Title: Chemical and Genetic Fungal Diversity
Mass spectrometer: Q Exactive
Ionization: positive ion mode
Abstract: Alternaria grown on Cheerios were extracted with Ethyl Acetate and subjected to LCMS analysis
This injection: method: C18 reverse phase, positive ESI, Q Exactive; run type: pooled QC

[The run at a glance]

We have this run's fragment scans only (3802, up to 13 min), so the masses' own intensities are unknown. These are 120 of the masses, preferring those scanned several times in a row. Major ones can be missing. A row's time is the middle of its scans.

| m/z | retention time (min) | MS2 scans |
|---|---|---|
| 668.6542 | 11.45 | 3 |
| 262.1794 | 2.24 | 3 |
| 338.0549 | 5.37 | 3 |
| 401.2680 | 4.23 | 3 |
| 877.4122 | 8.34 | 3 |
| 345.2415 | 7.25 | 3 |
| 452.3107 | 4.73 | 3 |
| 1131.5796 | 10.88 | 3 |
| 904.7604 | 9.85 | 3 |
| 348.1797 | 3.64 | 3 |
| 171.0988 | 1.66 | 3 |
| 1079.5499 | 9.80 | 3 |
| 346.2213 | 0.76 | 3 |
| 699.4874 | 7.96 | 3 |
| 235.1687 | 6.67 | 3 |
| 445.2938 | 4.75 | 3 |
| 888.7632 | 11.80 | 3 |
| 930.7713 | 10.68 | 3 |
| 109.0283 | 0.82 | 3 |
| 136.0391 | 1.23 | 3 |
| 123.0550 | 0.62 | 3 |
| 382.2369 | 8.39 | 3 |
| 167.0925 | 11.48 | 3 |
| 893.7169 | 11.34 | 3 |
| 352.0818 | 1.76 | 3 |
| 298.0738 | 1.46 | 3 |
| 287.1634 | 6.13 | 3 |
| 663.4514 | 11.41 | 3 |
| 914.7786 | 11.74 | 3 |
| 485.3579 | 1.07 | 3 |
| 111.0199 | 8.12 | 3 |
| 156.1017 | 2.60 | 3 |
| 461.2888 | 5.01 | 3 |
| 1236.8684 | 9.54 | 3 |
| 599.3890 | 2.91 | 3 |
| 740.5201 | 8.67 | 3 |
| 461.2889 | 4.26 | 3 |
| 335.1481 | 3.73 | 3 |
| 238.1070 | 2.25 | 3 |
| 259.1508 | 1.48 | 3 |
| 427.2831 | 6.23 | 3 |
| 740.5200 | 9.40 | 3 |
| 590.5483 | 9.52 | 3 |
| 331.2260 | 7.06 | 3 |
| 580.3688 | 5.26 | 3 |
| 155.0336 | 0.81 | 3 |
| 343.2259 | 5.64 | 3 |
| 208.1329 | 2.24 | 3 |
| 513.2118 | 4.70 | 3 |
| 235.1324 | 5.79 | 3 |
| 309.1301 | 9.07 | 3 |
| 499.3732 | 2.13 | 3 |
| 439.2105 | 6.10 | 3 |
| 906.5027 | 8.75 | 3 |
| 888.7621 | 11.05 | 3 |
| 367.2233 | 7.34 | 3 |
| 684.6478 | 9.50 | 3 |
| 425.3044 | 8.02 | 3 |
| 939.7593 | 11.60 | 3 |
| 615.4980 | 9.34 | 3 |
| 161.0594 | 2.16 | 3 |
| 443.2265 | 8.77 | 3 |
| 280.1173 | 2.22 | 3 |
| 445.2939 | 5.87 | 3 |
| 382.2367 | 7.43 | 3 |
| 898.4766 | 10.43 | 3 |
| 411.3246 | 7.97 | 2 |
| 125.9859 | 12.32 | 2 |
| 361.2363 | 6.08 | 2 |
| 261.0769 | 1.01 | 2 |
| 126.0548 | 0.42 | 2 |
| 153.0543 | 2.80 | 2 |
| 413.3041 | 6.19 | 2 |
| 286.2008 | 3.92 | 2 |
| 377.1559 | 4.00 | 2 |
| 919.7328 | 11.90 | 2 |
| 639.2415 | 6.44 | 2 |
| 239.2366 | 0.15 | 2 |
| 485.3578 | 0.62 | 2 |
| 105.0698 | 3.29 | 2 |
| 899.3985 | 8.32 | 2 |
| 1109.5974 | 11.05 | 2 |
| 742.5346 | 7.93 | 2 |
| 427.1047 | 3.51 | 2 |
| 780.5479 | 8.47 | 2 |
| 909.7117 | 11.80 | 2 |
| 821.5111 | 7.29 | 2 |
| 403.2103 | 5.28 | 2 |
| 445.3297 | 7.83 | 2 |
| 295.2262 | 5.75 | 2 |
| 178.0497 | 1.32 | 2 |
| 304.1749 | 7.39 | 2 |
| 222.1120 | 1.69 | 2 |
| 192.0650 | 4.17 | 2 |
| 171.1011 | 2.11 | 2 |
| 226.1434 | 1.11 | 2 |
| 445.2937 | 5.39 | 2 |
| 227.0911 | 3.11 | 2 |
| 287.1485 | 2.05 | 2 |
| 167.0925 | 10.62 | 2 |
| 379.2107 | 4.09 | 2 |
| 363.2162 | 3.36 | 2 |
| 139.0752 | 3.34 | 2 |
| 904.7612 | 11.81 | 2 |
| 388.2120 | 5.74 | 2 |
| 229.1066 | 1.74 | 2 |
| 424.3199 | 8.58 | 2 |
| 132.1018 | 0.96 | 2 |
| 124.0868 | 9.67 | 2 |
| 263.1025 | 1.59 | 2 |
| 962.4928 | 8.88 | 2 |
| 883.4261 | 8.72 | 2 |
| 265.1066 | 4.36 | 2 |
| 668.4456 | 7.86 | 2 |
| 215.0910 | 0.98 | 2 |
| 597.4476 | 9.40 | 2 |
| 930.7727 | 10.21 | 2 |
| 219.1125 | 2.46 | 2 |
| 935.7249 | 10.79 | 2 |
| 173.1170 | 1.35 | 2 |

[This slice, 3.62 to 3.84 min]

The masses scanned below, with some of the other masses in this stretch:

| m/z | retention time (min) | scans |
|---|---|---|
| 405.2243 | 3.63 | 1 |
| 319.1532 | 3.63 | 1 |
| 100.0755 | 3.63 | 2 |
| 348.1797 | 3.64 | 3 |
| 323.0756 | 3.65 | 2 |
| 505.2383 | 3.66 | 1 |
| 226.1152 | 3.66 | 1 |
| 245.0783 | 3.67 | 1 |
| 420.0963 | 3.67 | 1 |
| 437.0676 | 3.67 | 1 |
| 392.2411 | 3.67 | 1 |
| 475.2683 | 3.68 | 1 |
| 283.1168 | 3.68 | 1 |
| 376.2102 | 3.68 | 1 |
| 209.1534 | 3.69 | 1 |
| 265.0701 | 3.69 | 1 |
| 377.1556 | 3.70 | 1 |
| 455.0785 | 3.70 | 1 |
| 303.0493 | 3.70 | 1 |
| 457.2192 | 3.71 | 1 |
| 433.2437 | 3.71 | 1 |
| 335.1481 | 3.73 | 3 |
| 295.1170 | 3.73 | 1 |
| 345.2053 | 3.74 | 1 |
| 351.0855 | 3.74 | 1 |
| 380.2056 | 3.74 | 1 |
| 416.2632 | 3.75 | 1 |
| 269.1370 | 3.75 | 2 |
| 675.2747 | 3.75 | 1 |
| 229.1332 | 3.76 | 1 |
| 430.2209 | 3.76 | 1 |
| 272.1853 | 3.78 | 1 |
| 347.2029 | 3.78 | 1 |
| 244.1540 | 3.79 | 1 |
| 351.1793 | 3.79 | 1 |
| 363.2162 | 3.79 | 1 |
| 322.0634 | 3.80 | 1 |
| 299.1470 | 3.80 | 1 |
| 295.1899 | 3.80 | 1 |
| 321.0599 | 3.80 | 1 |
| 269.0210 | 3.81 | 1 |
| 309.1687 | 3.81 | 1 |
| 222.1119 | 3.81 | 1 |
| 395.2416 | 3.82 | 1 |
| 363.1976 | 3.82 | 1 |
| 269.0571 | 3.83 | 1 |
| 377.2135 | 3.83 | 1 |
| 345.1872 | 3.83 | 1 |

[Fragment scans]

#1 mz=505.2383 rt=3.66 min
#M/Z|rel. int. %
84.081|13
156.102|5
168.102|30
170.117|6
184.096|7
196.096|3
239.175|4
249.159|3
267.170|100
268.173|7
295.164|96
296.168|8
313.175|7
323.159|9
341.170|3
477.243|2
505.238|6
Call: Ranked ion formulas (unconfirmed): C23H41N2O6S2+, score 0.58. The first would be C23H40N2O6S2 as [M+H]+. If C23H41N2O6S2+: assigned ions: 295.164 C15H23N2O4+, 267.170 C14H23N2O3+, 184.096 C9H14NO3+, 170.117 C9H16NO2+, 168.102 C9H14NO2+, 156.102 C8H14NO2+, 84.081 C5H10N+.

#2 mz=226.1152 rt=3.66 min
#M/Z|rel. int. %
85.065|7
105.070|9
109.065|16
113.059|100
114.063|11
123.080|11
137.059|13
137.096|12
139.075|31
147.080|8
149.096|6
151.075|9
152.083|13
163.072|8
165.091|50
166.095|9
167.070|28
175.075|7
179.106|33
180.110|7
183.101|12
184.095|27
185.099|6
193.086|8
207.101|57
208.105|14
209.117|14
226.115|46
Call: Ion C12H17O4+, likely [M+H]+ of C12H16O4; structure open. What was isolated is the M+1 isotope of that ion. (p = 0.90)

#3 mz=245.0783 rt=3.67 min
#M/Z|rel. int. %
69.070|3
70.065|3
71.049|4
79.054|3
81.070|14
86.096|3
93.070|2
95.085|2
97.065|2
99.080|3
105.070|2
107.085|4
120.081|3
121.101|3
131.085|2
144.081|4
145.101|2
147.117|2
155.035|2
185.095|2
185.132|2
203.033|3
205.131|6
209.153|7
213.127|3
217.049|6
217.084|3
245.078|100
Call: Precursor loses CO to 217.084. Low-mass fragments fit 145.101 C11H13+, 131.085 C10H11+, 121.101 C9H13+, 107.085 C8H11+, 105.070 C8H9+, 99.080 C6H11O+, 97.065 C6H9O+, 95.085 C7H11+, 93.070 C7H9+, 86.096 C5H12N+, 81.070 C6H9+, 79.054 C6H7+, 71.049 C4H7O+, 70.065 C4H8N+, 69.070 C5H9+. Often a marker: 86.096 (leucine or isoleucine immonium), 70.065 (proline immonium); isomers are possible.

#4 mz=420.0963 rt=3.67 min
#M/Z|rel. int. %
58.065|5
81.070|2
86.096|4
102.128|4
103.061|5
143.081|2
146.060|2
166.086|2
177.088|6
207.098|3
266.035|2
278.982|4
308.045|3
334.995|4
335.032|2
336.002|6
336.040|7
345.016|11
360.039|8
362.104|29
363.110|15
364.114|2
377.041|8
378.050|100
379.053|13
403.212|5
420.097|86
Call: Likely iron adduct ion: FeC18H24N2O6+. (p = 0.54)

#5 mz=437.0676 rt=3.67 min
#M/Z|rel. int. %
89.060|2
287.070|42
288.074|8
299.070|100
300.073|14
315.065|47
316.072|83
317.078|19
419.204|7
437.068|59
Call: Ranked ion formulas (unconfirmed): C15H21N2O9S2+, score 0.31.

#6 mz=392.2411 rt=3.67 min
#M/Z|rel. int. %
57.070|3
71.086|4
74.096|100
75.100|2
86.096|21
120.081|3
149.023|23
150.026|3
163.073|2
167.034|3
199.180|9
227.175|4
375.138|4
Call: Ion C22H34NO5+, likely [M+H]+ of C22H33NO5; structure open. A better scan would help confirm this. (p = 0.78).
Peak assignments: 149.023 C8H5O3+; 86.096 C5H12N+; 74.096 C4H12N+

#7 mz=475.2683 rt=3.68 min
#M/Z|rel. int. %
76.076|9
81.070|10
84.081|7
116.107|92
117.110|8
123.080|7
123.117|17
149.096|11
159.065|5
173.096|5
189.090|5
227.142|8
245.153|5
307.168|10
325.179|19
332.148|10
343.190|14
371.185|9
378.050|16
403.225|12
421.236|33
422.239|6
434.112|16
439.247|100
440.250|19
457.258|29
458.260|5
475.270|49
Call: Best ion formula, uncertain: C27H39O7+. (p = 0.89).
Peak assignments: 475.270 precursor; 457.258 C27H37O6+ loss of H2O; 439.247 C27H35O5+ loss of 2 H2O; 421.236 C27H33O4+ loss of 3 H2O; 403.225 C27H31O3+; 371.185 C22H27O5+ loss of C5H12O2; 343.190 C21H27O4+ loss of C6H12O3; 325.179 C21H25O3+ loss of C6H14O4; 245.153 C16H21O2+; 227.142 C16H19O+; 189.090 C12H13O2+; 173.096 C12H13O+; 159.065 C7H11O4+; 149.096 C10H13O+; 123.117 C9H15+; 123.080 C8H11O+; 81.070 C6H9+

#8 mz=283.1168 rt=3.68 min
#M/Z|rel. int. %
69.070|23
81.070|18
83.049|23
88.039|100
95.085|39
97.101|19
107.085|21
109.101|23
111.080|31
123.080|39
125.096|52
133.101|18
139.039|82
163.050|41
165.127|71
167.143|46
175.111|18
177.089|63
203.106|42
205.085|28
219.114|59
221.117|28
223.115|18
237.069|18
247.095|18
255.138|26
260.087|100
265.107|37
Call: Precursor loses H2O to 265.107, 2 H2O to 247.095, C6H8O6 to 107.085. Low-mass fragments fit 165.127 C11H17O+, 139.039 C7H7O3+, 133.101 C10H13+, 125.096 C8H13O+, 123.080 C8H11O+, 111.080 C7H11O+, 109.101 C8H13+, 107.085 C8H11+, 97.101 C7H13+, 95.085 C7H11+, 88.039 C3H6NO2+, 83.049 C5H7O+, 81.070 C6H9+, 69.070 C5H9+.

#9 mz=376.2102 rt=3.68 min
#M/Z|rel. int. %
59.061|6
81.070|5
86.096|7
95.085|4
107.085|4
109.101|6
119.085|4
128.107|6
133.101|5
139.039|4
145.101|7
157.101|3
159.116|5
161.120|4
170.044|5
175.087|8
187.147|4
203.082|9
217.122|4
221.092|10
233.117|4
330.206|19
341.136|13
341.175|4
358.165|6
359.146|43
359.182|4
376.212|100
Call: Best ion formula, uncertain: C21H30NO5+. A better scan would help confirm this.

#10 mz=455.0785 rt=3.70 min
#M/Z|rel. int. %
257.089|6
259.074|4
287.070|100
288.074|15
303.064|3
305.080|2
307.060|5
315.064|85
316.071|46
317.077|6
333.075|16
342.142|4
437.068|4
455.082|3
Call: No annotation.

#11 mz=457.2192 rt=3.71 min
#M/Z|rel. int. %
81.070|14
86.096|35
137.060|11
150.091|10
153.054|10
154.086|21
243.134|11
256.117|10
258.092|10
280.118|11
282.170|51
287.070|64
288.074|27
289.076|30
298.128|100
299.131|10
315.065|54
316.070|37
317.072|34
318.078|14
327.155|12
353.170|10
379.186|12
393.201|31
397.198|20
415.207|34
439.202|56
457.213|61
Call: Precursor loses C2H4O2 to 397.198. Low-mass fragments fit 154.086 C8H12NO2+, 153.054 C8H9O3+, 150.091 C9H12NO+, 86.096 C5H12N+, 81.070 C6H9+. Often a marker: 86.096 (leucine or isoleucine immonium); isomers are possible.

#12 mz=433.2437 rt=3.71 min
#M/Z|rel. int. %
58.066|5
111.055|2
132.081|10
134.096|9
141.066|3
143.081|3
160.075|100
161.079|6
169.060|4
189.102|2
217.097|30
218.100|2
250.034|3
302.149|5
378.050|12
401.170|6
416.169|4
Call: Best ion formula, uncertain: C22H33N4O5+. (p = 0.67).
Peak assignments: 302.149 C16H20N3O3+ loss of C6H13NO2; 217.097 C12H13N2O2+; 160.075 C10H10NO+; 134.096 C9H12N+; 132.081 C9H10N+
Candidates for C22H32N4O5 [M+H]+, with the chance of each: CC(C)CC1NC(=O)C(C)N(C)C(=O)CNC(=O)C(C(O)c2ccccc2)N(C)C1=O: 0.22; other: 0.78

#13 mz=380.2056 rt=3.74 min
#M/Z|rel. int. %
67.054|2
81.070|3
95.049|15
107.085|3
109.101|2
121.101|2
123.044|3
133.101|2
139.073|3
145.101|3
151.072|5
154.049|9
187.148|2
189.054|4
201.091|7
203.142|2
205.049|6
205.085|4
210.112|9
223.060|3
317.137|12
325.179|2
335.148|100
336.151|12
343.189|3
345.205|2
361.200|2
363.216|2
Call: Ion C20H30NO6+, likely [M+NH4]+ of C20H26O6; structure open. (p = 0.77).
Peak assignments: 335.148 C18H23O6+ loss of C2H7N; 317.137 C18H21O5+; 210.112 C11H16NO3+ loss of C9H14O3; 205.049 C11H9O4+ loss of C9H21NO2; 201.091 C13H13O2+ loss of C7H17NO4; 154.049 C7H8NO3+; 95.049 C6H7O+

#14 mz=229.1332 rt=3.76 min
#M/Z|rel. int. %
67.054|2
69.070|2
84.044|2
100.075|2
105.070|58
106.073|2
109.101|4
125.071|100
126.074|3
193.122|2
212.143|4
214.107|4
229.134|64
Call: Ion C14H17N2O+, likely [M+H]+ of C14H16N2O; structure open. (p = 0.85).
Peak assignments: 229.134 precursor; 125.071 C6H9N2O+ loss of C8H8; 109.101 C8H13+ loss of C6H4N2O; 105.070 C8H9+ loss of C6H8N2O

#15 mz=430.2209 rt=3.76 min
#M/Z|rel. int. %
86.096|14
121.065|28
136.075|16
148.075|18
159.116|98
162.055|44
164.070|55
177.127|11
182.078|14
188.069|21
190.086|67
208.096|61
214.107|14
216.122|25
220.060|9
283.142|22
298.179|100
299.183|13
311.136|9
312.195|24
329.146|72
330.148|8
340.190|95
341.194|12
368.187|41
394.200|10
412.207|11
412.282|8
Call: Ion C24H32NO6+, likely [M+H]+ of C24H31NO6; structure open. (p = 0.78).
Peak assignments: 394.200 C24H28NO4+ loss of 2 H2O; 340.190 C21H26NO3+ loss of C3H6O3; 312.195 C20H26NO2+ loss of C4H6O4; 298.179 C19H24NO2+ loss of C5H8O4; 283.142 C14H21NO5+•; 220.060 C11H10NO4+; 216.122 C10H18NO4+; 214.107 C10H16NO4+; 208.096 C11H14NO3+; 190.086 C11H12NO2+; 177.127 C12H17O+; 164.070 C9H10NO2+; 162.055 C9H8NO2+; 159.116 C12H15+; 148.075 C9H10NO+; 136.075 C8H10NO+; 121.065 C8H9O+; 86.096 C5H12N+

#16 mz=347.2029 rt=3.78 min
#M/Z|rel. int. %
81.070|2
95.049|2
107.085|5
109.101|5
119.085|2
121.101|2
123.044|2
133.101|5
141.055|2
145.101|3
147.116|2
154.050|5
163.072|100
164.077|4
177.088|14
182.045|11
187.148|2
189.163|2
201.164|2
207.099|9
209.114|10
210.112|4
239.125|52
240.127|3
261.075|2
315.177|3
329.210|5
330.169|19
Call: [M+H]+ of C13H26N6O5; best candidate, uncertain: COCNc1nc(N(COC)COC)nc(N(COC)COC)n1. (p = 0.66).
Peak assignments: 182.045 C8H8NO4+; 177.088 C7H9N6+; 163.072 C6H7N6+; 154.050 C7H8NO3+ loss of C6H19N5O2; 109.101 C8H13+; 107.085 C8H11+
Candidates for C13H26N6O5 [M+H]+, with the chance of each: COCNc1nc(N(COC)COC)nc(N(COC)COC)n1: 0.66; other: 0.34

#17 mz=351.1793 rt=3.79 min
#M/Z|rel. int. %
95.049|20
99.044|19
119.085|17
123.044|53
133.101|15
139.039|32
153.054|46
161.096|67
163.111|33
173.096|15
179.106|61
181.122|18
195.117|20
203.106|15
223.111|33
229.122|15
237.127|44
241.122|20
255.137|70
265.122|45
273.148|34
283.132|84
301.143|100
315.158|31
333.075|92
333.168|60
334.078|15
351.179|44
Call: Ion C19H27O6+, likely [M+H]+ of C19H26O6; structure open. (p = 0.84).
Peak assignments: 351.179 precursor; 333.168 C19H25O5+ loss of H2O; 315.158 C19H23O4+ loss of 2 H2O; 301.143 C18H21O4+; 283.132 C18H19O3+; 273.148 C17H21O3+ loss of C2H6O3; 265.122 C18H17O2+; 255.137 C17H19O2+; 241.122 C16H17O2+; 237.127 C17H17O+; 229.122 C15H17O2+ loss of C4H10O4; 223.111 C16H15O+; 203.106 C13H15O2+ loss of C6H12O4; 181.122 C11H17O2+ loss of C8H10O4; 179.106 C11H15O2+ loss of C8H12O4; 173.096 C12H13O+ loss of C7H14O5; 163.111 C11H15O+ loss of C8H12O5; 161.096 C11H13O+ loss of C8H14O5; 153.054 C8H9O3+ loss of C11H18O3; 139.039 C7H7O3+; 133.101 C10H13+; 123.044 C7H7O2+; 119.085 C9H11+; 99.044 C5H7O2+; 95.049 C6H7O+
Candidates for C19H26O6 [M+H]+, with the chance of each: COC(=O)C(C)=CCCC(C)=CCC1(CC(=O)O)CC(=O)CCC1=O: 0.07; C=C(CCC(=O)O)C1CCC2(C)OC3=C(CC12)C(=O)C(OC)CC3O (in silico): 0.03; other: 0.90

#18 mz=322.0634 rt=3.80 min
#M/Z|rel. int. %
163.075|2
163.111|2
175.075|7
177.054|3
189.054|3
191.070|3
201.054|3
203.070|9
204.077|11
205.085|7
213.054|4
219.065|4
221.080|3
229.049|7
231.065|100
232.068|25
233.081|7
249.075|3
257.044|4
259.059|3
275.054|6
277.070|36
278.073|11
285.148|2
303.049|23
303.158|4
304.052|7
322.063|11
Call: Ion C15H13O8+, likely [M+H]+ of C15H12O8; structure open. What was isolated is the M+1 isotope of that ion. (p = 0.86)

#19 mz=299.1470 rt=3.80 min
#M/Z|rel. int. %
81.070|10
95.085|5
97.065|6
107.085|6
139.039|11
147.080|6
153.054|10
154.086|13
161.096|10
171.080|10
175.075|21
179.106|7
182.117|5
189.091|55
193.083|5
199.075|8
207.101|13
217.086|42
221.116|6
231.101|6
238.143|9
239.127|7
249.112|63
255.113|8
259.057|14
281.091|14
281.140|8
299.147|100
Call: Best ion formula, uncertain: C13H24NaO6+. Another ion of the same compound would help confirm this.

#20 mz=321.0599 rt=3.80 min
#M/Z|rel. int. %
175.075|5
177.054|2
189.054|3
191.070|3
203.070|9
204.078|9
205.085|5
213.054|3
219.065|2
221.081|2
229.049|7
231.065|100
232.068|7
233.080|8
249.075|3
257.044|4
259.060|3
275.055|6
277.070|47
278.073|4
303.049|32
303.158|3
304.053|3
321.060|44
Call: [M+H]+ of C15H12O8; a weak lead is alternarian acid, COc1cc(O)c(C(=O)O)c(-c2c(C)cc(C(=O)O)oc2=O)c1 or something close to it. (p = 0.55).
Peak assignments: 321.060 precursor; 303.049 C15H11O7+ loss of H2O; 277.070 C14H13O6+ loss of CO2; 275.055 C14H11O6+ loss of CH2O2; 233.080 C13H13O4+ loss of C2O4; 231.065 C13H11O4+ loss of C2H2O4; 229.049 C13H9O4+ loss of C2H4O4; 205.085 C12H13O3+ loss of C3O5; 203.070 C12H11O3+ loss of C3H2O5; 175.075 C11H11O2+ loss of C4H2O6
Candidates for C15H12O8 [M+H]+, with the chance of each: alternarian acid, COc1cc(O)c(C(=O)O)c(-c2c(C)cc(C(=O)O)oc2=O)c1: 0.10; Alternatain B, COc1cc(O)c(C(=O)O)c(-c2cc(=O)oc(C(=O)O)c2C)c1: 0.05; other: 0.85

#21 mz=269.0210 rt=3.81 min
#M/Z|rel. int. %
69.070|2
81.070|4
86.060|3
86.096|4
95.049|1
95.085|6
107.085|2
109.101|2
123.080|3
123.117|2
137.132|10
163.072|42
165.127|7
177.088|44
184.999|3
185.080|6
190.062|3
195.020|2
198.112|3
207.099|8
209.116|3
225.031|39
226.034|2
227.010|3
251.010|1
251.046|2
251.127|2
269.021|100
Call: Precursor loses CO2 to 225.031.

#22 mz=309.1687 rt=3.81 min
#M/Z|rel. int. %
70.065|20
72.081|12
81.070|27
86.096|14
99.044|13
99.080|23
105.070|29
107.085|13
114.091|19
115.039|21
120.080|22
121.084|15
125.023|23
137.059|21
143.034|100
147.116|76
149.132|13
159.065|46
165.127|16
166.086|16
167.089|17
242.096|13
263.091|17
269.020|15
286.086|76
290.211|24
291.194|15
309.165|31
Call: Precursor loses C6H10O5 to 147.116. Low-mass fragments fit 165.127 C11H17O+, 159.065 C7H11O4+, 149.132 C11H17+, 147.116 C11H15+, 143.034 C6H7O4+, 125.023 C6H5O3+, 120.080 C8H10N+, 115.039 C5H7O3+, 114.091 C6H12NO+, 107.085 C8H11+, 105.070 C8H9+, 99.080 C6H11O+, 99.044 C5H7O2+, 86.096 C5H12N+, 81.070 C6H9+, 72.081 C4H10N+, 70.065 C4H8N+. Often a marker: 120.080 (phenylalanine immonium), 70.065 (proline immonium); isomers are possible.

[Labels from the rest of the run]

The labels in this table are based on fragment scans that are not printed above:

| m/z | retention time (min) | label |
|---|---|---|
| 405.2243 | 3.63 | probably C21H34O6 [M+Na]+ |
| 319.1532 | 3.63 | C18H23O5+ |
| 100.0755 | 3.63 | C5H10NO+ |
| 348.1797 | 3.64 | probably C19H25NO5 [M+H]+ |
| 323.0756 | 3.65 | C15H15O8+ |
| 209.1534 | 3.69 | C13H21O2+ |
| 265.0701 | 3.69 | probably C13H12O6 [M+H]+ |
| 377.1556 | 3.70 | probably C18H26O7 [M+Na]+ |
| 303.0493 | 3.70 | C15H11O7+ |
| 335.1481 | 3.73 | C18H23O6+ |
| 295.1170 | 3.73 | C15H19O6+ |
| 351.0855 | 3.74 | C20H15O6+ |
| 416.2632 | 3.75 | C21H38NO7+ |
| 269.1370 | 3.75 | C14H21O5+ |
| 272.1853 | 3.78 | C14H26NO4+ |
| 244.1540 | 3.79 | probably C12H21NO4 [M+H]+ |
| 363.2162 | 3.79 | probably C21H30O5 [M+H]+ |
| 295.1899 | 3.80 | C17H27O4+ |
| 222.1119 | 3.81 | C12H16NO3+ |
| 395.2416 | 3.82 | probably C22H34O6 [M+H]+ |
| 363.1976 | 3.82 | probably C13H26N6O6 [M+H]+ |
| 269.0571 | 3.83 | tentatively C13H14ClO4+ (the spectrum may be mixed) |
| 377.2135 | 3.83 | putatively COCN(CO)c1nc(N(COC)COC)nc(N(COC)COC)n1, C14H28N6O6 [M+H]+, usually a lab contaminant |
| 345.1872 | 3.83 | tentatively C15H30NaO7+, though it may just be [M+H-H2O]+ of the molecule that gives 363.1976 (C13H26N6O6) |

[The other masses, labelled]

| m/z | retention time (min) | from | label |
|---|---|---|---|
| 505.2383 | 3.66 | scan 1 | unknown |
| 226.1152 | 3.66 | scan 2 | perhaps an isotope peak of C12H17O4+ |
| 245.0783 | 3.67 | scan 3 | unknown |
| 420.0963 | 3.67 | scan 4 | probably an iron adduct ion |
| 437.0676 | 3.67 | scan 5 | unknown |
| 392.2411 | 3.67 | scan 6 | probably C22H33NO5 [M+H]+ |
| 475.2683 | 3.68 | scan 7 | tentatively C27H39O7+ |
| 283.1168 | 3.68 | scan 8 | unknown |
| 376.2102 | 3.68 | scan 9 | tentatively C21H30NO5+ |
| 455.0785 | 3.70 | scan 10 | unknown |
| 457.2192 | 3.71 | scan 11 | unknown |
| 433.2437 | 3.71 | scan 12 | tentatively C22H33N4O5+ |
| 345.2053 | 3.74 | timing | probably [M+H-H2O]+ of the molecule that gives 363.2162 (C21H30O5) |
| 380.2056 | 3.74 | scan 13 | probably C20H26O6 [M+NH4]+ |
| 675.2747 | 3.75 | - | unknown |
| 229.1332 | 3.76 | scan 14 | probably C14H16N2O [M+H]+ |
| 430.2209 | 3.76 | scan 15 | probably C24H31NO6 [M+H]+ |
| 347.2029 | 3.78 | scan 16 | tentatively COCNc1nc(N(COC)COC)nc(N(COC)COC)n1, C13H26N6O5 [M+H]+, usually a lab contaminant |
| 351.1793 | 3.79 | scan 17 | probably C19H26O6 [M+H]+ |
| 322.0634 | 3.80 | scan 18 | perhaps an isotope peak of C15H13O8+ |
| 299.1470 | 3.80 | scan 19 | tentatively C13H24NaO6+ |
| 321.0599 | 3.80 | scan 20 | tentatively alternarian acid or an isomer, C15H12O8 [M+H]+ |
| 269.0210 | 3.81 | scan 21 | unknown |
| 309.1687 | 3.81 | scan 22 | unknown |

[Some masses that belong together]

- At 3.79 min, 2 masses probably come from one molecule, C21H30O5: 363.2162 [M+H]+ and 345.2053 [M+H-H2O]+.